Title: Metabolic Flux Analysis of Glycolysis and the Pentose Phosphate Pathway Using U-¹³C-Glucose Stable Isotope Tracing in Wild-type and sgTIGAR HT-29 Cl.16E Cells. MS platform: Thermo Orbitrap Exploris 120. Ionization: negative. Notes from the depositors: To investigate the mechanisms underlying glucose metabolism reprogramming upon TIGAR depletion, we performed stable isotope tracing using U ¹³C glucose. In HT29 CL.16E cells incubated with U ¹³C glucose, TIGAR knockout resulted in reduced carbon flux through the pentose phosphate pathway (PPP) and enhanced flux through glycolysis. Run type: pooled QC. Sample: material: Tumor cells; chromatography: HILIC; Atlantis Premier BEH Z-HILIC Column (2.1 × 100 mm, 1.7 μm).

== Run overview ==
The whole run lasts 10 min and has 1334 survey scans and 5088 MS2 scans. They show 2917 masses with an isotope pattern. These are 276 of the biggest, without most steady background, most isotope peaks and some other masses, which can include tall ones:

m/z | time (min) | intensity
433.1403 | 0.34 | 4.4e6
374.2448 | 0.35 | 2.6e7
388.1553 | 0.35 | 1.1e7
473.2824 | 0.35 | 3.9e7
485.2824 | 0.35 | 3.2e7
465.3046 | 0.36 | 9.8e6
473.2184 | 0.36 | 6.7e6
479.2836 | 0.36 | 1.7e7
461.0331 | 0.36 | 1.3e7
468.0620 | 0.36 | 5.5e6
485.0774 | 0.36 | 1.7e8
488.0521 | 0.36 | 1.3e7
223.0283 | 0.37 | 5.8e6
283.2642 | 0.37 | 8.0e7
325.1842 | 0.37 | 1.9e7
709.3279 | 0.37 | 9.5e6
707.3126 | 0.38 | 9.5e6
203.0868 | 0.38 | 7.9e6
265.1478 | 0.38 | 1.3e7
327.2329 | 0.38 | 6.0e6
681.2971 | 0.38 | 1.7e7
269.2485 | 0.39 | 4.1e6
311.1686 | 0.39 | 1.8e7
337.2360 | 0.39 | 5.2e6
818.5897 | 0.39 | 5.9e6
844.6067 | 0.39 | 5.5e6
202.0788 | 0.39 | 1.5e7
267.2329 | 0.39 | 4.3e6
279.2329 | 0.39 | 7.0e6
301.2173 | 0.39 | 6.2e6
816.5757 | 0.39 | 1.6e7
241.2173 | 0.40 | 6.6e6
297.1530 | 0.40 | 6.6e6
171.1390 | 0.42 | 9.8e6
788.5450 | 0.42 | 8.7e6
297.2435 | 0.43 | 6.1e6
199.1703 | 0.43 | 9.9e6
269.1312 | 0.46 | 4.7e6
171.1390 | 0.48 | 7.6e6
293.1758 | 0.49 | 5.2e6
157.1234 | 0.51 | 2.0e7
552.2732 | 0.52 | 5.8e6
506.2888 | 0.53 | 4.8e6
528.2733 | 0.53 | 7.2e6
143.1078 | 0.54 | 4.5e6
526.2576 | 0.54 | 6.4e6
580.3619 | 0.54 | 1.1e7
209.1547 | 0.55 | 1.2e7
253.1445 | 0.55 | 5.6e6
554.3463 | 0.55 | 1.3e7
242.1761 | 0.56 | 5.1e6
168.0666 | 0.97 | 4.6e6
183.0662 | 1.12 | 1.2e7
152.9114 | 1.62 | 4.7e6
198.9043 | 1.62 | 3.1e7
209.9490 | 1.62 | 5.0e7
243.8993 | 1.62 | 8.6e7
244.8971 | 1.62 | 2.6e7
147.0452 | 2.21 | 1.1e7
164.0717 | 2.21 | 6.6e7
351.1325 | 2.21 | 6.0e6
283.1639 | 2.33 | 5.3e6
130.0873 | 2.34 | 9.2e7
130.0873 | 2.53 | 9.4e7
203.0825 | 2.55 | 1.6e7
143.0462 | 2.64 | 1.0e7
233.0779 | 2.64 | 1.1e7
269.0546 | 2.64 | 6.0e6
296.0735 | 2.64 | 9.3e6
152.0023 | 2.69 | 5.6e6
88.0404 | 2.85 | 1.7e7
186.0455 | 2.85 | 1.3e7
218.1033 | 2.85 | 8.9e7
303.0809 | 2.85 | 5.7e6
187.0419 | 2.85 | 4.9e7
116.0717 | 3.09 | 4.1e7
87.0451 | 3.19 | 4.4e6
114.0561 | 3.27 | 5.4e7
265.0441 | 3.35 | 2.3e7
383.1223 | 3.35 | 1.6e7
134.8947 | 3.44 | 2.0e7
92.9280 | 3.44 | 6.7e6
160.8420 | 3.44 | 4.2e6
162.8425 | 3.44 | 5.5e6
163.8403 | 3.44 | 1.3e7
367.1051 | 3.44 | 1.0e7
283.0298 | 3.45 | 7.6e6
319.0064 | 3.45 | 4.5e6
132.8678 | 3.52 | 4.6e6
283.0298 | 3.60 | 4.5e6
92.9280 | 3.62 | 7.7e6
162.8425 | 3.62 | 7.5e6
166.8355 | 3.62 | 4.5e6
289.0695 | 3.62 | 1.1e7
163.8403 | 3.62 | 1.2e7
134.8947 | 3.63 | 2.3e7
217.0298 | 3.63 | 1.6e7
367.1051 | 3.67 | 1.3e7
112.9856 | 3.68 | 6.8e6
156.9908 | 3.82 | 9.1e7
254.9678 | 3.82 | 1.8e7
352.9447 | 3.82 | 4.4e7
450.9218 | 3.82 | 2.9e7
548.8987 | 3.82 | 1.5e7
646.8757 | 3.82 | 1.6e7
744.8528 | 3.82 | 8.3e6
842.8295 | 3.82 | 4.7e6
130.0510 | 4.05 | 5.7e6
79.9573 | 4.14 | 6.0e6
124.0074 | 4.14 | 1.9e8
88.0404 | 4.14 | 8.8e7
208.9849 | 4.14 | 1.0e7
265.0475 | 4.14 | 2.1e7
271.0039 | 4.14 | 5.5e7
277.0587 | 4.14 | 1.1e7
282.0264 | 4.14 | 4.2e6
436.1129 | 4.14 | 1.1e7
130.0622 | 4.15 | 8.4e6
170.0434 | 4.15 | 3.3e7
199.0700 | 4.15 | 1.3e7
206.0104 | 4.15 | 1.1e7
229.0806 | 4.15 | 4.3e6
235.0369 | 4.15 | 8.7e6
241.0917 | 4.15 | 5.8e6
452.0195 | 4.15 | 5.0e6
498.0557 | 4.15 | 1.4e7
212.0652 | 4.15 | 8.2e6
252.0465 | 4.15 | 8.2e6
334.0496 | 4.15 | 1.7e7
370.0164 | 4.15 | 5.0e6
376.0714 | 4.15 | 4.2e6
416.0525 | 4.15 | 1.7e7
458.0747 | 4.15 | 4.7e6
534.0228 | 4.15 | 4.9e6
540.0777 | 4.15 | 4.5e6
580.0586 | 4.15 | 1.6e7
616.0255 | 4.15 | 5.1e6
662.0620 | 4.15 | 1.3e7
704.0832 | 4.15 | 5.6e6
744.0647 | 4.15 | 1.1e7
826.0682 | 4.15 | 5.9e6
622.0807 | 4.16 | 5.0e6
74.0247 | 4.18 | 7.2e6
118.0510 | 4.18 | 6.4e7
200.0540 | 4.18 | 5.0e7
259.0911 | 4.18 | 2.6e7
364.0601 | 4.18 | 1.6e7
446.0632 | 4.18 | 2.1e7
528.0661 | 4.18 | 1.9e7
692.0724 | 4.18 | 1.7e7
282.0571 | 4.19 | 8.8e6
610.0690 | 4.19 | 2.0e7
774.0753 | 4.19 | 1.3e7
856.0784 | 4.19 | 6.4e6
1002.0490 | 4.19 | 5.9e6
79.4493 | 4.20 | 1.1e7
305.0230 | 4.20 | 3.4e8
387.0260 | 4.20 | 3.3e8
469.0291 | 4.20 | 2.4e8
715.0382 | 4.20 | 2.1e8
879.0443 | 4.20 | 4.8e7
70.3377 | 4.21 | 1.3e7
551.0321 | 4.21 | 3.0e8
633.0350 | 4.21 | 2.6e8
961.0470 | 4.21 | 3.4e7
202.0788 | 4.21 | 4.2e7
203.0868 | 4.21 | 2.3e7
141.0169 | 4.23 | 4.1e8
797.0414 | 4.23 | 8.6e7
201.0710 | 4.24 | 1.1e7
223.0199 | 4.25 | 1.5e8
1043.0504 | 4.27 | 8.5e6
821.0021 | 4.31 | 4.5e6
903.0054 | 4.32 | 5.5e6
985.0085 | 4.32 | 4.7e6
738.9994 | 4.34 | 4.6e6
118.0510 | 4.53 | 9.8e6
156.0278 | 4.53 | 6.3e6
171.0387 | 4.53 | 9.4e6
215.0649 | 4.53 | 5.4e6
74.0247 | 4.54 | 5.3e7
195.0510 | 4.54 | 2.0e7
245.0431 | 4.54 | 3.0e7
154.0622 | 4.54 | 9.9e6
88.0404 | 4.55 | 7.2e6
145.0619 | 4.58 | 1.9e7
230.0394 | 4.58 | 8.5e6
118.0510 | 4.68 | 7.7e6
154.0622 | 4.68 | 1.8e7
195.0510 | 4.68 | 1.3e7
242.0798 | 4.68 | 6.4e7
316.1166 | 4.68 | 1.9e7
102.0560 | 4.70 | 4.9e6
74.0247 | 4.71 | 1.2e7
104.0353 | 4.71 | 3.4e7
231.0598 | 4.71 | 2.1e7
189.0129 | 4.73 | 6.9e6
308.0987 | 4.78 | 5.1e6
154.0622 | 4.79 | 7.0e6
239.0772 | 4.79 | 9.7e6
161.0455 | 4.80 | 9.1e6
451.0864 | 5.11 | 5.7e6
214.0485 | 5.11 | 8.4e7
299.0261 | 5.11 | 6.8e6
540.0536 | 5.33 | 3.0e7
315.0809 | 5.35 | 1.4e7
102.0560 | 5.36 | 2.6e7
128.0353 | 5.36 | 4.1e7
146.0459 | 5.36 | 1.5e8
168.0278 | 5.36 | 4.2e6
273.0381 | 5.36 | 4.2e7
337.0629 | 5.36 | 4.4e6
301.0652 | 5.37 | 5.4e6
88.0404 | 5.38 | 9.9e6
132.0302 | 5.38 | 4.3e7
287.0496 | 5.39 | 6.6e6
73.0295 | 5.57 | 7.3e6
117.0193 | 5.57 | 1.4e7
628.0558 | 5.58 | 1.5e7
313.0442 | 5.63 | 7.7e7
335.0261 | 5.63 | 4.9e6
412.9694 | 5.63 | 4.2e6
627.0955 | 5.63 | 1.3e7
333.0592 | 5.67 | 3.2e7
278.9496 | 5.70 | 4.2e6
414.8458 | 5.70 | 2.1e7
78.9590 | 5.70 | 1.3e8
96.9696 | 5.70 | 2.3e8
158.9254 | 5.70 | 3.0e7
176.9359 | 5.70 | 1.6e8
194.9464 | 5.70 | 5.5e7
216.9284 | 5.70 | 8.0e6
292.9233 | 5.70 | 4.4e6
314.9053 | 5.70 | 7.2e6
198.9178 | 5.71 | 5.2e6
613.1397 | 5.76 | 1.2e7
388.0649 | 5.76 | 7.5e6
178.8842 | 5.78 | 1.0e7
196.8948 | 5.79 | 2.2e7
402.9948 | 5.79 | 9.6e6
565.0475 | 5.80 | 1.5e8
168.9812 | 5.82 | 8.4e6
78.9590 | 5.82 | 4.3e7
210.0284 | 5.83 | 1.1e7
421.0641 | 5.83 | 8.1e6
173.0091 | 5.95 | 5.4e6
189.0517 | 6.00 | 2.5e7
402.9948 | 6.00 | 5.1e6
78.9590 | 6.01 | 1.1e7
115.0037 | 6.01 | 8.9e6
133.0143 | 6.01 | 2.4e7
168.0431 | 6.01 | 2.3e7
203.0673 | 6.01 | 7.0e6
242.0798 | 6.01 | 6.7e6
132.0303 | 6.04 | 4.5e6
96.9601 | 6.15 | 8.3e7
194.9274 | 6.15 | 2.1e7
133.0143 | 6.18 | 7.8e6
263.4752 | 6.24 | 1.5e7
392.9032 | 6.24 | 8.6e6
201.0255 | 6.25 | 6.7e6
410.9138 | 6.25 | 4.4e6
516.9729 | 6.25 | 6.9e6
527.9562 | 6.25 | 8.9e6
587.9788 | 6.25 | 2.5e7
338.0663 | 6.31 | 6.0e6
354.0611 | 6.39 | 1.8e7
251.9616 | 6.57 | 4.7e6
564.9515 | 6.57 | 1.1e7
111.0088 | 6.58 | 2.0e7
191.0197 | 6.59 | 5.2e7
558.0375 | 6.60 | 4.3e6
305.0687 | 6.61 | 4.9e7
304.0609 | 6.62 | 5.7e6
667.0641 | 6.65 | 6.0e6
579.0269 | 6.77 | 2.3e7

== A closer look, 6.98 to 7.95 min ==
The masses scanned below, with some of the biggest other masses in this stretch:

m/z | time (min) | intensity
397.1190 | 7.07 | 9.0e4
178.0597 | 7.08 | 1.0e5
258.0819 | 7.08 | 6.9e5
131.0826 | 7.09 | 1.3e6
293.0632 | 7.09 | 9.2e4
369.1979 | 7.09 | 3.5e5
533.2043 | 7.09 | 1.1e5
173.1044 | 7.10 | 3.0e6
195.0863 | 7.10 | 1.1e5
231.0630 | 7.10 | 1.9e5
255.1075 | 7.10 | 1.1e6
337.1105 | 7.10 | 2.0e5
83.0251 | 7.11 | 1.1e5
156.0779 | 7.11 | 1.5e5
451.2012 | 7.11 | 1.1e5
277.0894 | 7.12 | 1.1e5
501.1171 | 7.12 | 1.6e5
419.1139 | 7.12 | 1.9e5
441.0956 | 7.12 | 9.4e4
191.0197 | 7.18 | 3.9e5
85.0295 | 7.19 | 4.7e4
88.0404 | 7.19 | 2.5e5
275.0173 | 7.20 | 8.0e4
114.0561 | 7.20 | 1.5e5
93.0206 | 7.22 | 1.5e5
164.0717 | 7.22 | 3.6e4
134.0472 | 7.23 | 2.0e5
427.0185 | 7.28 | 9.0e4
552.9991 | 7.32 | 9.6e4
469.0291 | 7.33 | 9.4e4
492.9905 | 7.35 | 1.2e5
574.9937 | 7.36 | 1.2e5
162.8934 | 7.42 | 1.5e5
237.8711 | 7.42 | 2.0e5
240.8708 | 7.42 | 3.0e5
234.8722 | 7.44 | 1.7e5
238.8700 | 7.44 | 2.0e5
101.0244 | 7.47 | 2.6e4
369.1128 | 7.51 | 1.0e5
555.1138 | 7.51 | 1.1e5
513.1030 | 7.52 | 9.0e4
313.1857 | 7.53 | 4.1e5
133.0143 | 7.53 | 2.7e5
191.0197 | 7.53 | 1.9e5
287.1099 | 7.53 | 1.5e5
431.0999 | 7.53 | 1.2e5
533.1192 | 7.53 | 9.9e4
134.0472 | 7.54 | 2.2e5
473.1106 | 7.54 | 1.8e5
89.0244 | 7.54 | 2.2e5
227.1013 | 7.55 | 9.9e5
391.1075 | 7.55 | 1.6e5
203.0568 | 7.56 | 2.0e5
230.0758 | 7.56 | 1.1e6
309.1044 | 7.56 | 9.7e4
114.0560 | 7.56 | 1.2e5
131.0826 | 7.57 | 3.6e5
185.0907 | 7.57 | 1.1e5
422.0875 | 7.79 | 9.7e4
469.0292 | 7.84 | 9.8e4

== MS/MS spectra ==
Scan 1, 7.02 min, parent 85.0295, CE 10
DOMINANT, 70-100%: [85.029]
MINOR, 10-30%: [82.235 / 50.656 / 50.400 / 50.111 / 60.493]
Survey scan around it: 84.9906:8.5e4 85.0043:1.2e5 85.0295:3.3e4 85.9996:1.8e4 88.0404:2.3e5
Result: Ion formula probably C4H5O2-. Possibly formed in the source. The spectrum may be mixed.

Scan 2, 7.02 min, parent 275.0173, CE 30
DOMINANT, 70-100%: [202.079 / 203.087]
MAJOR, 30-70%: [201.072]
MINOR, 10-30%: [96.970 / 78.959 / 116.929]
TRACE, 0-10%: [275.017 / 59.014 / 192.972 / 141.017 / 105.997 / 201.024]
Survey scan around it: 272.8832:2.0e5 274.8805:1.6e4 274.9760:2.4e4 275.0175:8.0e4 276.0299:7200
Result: Composition C6H12O10P-; not identified further. Some main peaks are unassigned, so the spectrum may be mixed.

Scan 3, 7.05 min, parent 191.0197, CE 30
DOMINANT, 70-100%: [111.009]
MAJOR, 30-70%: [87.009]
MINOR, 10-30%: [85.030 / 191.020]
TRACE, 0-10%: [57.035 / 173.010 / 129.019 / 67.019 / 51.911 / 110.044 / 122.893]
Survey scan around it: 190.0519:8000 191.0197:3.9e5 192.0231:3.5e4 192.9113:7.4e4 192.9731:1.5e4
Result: [M-H]-, C6H8O7, O=C(O)CC(O)(CC(=O)O)C(=O)O, Citric acid [level 2]. Class: Organic acids and derivatives / Carboxylic acids and derivatives.
Peak assignments:
- 57.035 C3H5O- (loss of C3H2O6)
- 85.030 C4H5O2- (loss of C2H2O5)
- 87.009 C3H3O3- (loss of C3H4O4)
- 111.009 C5H3O3- (loss of CH4O4)
- 129.019 C5H5O4- (loss of CH2O3)
- 173.010 C6H5O6- (loss of H2O)
- 191.020 C6H7O7- precursor

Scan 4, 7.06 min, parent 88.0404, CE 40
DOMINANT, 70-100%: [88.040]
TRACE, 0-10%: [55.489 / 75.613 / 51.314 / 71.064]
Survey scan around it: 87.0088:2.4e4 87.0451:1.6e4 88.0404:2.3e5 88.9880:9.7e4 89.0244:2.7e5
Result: Composition C3H6NO2-; not identified further. This scan alone may not settle the call.

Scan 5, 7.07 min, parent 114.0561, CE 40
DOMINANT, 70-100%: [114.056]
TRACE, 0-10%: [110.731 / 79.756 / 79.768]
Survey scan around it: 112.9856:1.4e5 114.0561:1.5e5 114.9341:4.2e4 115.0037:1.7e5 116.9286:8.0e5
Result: Composition C5H8NO2-; not identified further. This scan alone may not settle the call.

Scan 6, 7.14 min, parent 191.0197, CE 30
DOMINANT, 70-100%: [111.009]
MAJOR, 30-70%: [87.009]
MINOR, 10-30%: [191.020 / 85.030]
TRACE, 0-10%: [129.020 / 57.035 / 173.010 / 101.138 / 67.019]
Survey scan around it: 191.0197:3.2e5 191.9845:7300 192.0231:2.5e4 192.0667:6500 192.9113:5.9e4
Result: Putatively Citric acid (C6H8O7, [M-H]-): O=C(O)CC(O)(CC(=O)O)C(=O)O. Belongs to Organic acids and derivatives / Carboxylic acids and derivatives.
Peak assignments:
- 57.035 C3H5O- (loss of C3H2O6)
- 85.030 C4H5O2- (loss of C2H2O5)
- 87.009 C3H3O3- (loss of C3H4O4)
- 111.009 C5H3O3- (loss of CH4O4)
- 129.020 C5H5O4- (loss of CH2O3)
- 173.010 C6H5O6- (loss of H2O)
- 191.020 C6H7O7- precursor

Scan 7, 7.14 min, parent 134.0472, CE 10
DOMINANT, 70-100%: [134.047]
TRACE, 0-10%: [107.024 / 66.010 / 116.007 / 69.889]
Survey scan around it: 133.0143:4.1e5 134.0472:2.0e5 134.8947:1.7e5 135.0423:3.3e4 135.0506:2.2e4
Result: Composition C5H4N5-; not identified further.

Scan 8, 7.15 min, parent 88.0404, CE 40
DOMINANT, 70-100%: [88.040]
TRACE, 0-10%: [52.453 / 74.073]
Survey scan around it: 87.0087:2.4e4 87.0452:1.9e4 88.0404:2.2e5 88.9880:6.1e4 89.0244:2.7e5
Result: Composition C3H6NO2-; not identified further. This scan alone may not settle the call.

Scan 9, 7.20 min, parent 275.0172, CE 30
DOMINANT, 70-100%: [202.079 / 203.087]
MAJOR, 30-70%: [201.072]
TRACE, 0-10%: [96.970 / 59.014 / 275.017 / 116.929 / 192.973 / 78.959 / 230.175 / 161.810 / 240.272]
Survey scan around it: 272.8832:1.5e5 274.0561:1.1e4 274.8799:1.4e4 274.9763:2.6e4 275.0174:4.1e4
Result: Composition C6H12O10P-; not identified further. Some main peaks are unassigned, so the spectrum may be mixed.

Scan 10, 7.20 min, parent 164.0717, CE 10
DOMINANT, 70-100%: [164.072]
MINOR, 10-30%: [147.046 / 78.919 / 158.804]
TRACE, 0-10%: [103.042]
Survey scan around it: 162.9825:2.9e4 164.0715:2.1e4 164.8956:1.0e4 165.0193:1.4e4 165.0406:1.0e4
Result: Likely formula C9H11NO2 ([M-H]-, ion C9H10NO2-).
Peak assignments:
- 103.042 C7H5N-•
- 147.046 C9H7O2- (loss of NH3)
- 164.072 C9H10NO2- precursor

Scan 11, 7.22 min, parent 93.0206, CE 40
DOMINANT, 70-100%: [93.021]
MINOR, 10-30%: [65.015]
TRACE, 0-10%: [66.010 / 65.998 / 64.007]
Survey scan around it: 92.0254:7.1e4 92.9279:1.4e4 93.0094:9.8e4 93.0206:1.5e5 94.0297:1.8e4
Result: Likely formula C3H2N4 ([M-H]-, ion C3HN4-).

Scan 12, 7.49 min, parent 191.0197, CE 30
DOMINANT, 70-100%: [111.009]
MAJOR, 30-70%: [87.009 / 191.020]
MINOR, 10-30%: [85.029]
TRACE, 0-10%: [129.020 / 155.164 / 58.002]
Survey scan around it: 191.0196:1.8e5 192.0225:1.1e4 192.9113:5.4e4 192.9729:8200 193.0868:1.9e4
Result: [M-H]- of C6H8O7: Citric acid, O=C(O)CC(O)(CC(=O)O)C(=O)O. Likely class: Carboxylic acids and derivatives.
Structure candidates for C6H8O7 [M-H]-, most likely first:
- Citric acid, O=C(O)CC(O)(CC(=O)O)C(=O)O (94%)
- none of these (6%)
Peak assignments:
- 85.029 C4H5O2- (loss of C2H2O5)
- 87.009 C3H3O3- (loss of C3H4O4)
- 111.009 C5H3O3- (loss of CH4O4)
- 129.020 C5H5O4- (loss of CH2O3)
- 191.020 C6H7O7- precursor

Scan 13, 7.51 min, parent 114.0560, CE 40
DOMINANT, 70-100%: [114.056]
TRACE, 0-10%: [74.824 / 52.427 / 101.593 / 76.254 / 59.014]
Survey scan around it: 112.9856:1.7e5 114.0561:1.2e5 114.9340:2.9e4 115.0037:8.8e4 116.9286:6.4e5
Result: Ion formula probably C5H8NO2-. This scan alone may not settle the call.

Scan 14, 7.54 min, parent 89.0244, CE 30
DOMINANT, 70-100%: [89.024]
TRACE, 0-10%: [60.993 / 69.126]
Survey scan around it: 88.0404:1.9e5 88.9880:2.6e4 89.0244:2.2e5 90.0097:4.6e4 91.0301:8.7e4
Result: Likely formula C3H6O3 ([M-H]-, ion C3H5O3-). This scan alone may not settle the call.
Structure candidates for C3H6O3 [M-H]-, most likely first:
- monoethyl carbonate, CCOC(=O)O (22%)
- 2-hydroperoxypropanal, CC(C=O)OO (7%)
- 3-methyloxirane-2,2-diol, CC1OC1(O)O (5%)
- none of these (66%)
Peak assignments:
- 60.993 CHO3- (loss of C2H4)
- 89.024 C3H5O3- precursor

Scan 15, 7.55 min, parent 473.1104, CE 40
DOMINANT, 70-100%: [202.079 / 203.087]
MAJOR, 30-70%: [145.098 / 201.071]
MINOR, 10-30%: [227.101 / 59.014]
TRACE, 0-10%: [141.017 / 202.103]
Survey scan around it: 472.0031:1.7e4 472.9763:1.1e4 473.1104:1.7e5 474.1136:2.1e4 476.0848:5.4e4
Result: Fragments with one fitting formula: 145.098 C6H13N2O2-, 59.014 C2H3O2-.

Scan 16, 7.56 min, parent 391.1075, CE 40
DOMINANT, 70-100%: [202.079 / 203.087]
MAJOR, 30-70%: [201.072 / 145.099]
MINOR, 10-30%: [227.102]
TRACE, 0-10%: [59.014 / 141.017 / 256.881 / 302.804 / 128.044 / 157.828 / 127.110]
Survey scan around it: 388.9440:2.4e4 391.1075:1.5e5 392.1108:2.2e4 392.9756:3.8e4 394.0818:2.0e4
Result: Fragments with one fitting formula: 145.099 C6H13N2O2-, 59.014 C2H3O2-.

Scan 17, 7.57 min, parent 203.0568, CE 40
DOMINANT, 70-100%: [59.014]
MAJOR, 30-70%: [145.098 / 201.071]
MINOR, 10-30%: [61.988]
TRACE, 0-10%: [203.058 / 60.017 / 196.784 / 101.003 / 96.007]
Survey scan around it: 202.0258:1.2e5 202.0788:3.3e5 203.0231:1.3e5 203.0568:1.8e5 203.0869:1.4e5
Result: Fragments with one fitting formula: 59.014 C2H3O2-. The spectrum may be mixed.

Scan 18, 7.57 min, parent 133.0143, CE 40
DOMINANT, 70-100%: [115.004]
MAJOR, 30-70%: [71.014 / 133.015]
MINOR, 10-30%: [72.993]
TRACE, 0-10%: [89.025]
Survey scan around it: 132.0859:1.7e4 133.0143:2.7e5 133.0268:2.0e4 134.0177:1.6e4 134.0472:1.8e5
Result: Composition C4H5O5-; not identified further. Likely class: Hydroxy acids and derivatives.
Peak assignments:
- 71.014 C3H3O2- (loss of CH2O3)
- 72.993 C2HO3- (loss of C2H4O2)
- 89.025 C3H5O3- (loss of CO2)
- 115.004 C4H3O4- (loss of H2O)
- 133.015 C4H5O5- precursor

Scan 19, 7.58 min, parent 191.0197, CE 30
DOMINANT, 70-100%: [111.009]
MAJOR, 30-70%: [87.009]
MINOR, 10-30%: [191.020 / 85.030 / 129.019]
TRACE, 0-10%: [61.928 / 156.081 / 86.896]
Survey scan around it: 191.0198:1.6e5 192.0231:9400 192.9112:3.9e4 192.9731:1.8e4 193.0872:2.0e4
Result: [M-H]- of C6H8O7: Citric acid, O=C(O)CC(O)(CC(=O)O)C(=O)O. Likely class: Carboxylic acids and derivatives.
Structure candidates for C6H8O7 [M-H]-, most likely first:
- Citric acid, O=C(O)CC(O)(CC(=O)O)C(=O)O (94%)
- none of these (6%)
Peak assignments:
- 85.030 C4H5O2- (loss of C2H2O5)
- 87.009 C3H3O3- (loss of C3H4O4)
- 111.009 C5H3O3- (loss of CH4O4)
- 129.019 C5H5O4- (loss of CH2O3)
- 191.020 C6H7O7- precursor

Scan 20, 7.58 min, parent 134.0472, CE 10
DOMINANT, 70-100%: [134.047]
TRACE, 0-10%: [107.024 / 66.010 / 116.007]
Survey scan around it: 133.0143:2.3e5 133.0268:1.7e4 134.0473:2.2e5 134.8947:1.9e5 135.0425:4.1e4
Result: Composition C5H4N5-; not identified further.

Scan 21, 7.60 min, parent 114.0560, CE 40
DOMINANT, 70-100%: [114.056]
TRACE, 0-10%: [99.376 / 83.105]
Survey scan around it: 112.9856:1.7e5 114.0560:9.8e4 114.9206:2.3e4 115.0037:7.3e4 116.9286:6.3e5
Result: Composition C5H8NO2-; not identified further. This scan alone may not settle the call.

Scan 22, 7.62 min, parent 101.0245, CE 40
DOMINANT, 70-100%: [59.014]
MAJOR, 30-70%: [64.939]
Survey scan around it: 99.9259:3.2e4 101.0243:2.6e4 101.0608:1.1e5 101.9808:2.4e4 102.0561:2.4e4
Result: Composition C4H5O3-; not identified further. This scan alone may not settle the call. The spectrum may be mixed.
Peak assignments:
- 59.014 C2H3O2- (loss of C2H2O)

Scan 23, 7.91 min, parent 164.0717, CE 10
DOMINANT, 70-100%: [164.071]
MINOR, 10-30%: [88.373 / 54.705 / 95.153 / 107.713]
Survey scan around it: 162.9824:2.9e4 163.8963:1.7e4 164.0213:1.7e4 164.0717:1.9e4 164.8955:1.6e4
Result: Composition C9H10NO2-; not identified further. This scan alone may not settle the call. The spectrum may be mixed.

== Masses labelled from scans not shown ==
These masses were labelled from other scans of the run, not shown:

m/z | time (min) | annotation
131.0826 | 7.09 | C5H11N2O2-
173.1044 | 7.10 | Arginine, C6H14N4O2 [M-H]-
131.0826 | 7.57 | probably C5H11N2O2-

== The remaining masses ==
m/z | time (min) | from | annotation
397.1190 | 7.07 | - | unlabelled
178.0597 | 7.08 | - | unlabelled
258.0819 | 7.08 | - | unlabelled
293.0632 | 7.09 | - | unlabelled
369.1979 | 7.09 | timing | probably [2M+Na-2H]- of the molecule that gives 173.1044 (Arginine)
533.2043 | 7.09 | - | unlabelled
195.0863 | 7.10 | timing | probably [M+Na-2H]- of the molecule that gives 173.1044 (Arginine)
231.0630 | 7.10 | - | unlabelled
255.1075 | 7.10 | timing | probably [M-H+CH3COONa]- of the molecule that gives 173.1044 (Arginine)
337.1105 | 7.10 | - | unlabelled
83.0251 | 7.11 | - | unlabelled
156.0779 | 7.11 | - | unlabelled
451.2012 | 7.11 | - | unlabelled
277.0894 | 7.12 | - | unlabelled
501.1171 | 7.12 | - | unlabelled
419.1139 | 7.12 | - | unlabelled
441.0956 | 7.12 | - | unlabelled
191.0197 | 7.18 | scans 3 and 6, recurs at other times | putatively Citric acid, C6H8O7 [M-H]- (perhaps background, or a peak's tail)
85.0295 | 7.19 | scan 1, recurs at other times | tentatively C4H5O2- (the spectrum may be mixed) (perhaps background, or a peak's tail)
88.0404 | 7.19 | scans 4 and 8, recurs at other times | probably C3H6NO2- (perhaps background, or a peak's tail)
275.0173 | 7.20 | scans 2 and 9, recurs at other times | probably C6H12O10P- (the spectrum may be mixed) (perhaps background, or a peak's tail)
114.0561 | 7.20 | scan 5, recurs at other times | probably C5H8NO2- (perhaps background, or a peak's tail)
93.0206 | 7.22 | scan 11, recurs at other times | probably C3H2N4 [M-H]- (perhaps background, or a peak's tail)
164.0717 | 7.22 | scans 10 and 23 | probably C9H11NO2 [M-H]-
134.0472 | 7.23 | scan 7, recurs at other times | C5H4N5- (perhaps background, or a peak's tail)
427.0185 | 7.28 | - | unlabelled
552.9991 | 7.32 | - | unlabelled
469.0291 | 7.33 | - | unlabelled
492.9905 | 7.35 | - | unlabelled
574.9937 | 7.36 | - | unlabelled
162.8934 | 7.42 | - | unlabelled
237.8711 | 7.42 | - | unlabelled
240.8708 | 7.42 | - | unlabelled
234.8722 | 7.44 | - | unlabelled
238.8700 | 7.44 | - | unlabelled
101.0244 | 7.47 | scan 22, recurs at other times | probably C4H5O3- (the spectrum may be mixed) (perhaps background, or a peak's tail)
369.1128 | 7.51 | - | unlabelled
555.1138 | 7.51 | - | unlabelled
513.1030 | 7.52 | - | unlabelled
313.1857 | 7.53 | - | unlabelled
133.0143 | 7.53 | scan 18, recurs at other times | C4H5O5- (perhaps background, or a peak's tail)
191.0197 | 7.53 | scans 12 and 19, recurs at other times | Citric acid, C6H8O7 [M-H]- (perhaps background, or a peak's tail)
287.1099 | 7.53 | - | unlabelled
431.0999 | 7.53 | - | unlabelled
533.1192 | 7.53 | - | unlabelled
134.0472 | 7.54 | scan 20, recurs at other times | C5H4N5- (perhaps background, or a peak's tail)
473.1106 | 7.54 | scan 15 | unlabelled
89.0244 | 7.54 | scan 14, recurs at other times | probably C3H6O3 [M-H]- (perhaps background, or a peak's tail)
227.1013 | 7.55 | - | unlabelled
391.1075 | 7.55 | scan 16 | unlabelled
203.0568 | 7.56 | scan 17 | unlabelled
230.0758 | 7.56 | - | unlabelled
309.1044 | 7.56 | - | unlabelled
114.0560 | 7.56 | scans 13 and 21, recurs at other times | tentatively C5H8NO2- (perhaps background, or a peak's tail)
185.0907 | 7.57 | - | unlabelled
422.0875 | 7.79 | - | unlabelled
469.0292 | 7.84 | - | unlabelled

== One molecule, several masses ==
- At 7.10 min, 4 masses probably come from one molecule, Arginine (C6H14N4O2): 173.1044 [M-H]-, 195.0863 [M+Na-2H]-, 255.1075 [M-H+CH3COONa]- and 369.1979 [2M+Na-2H]-.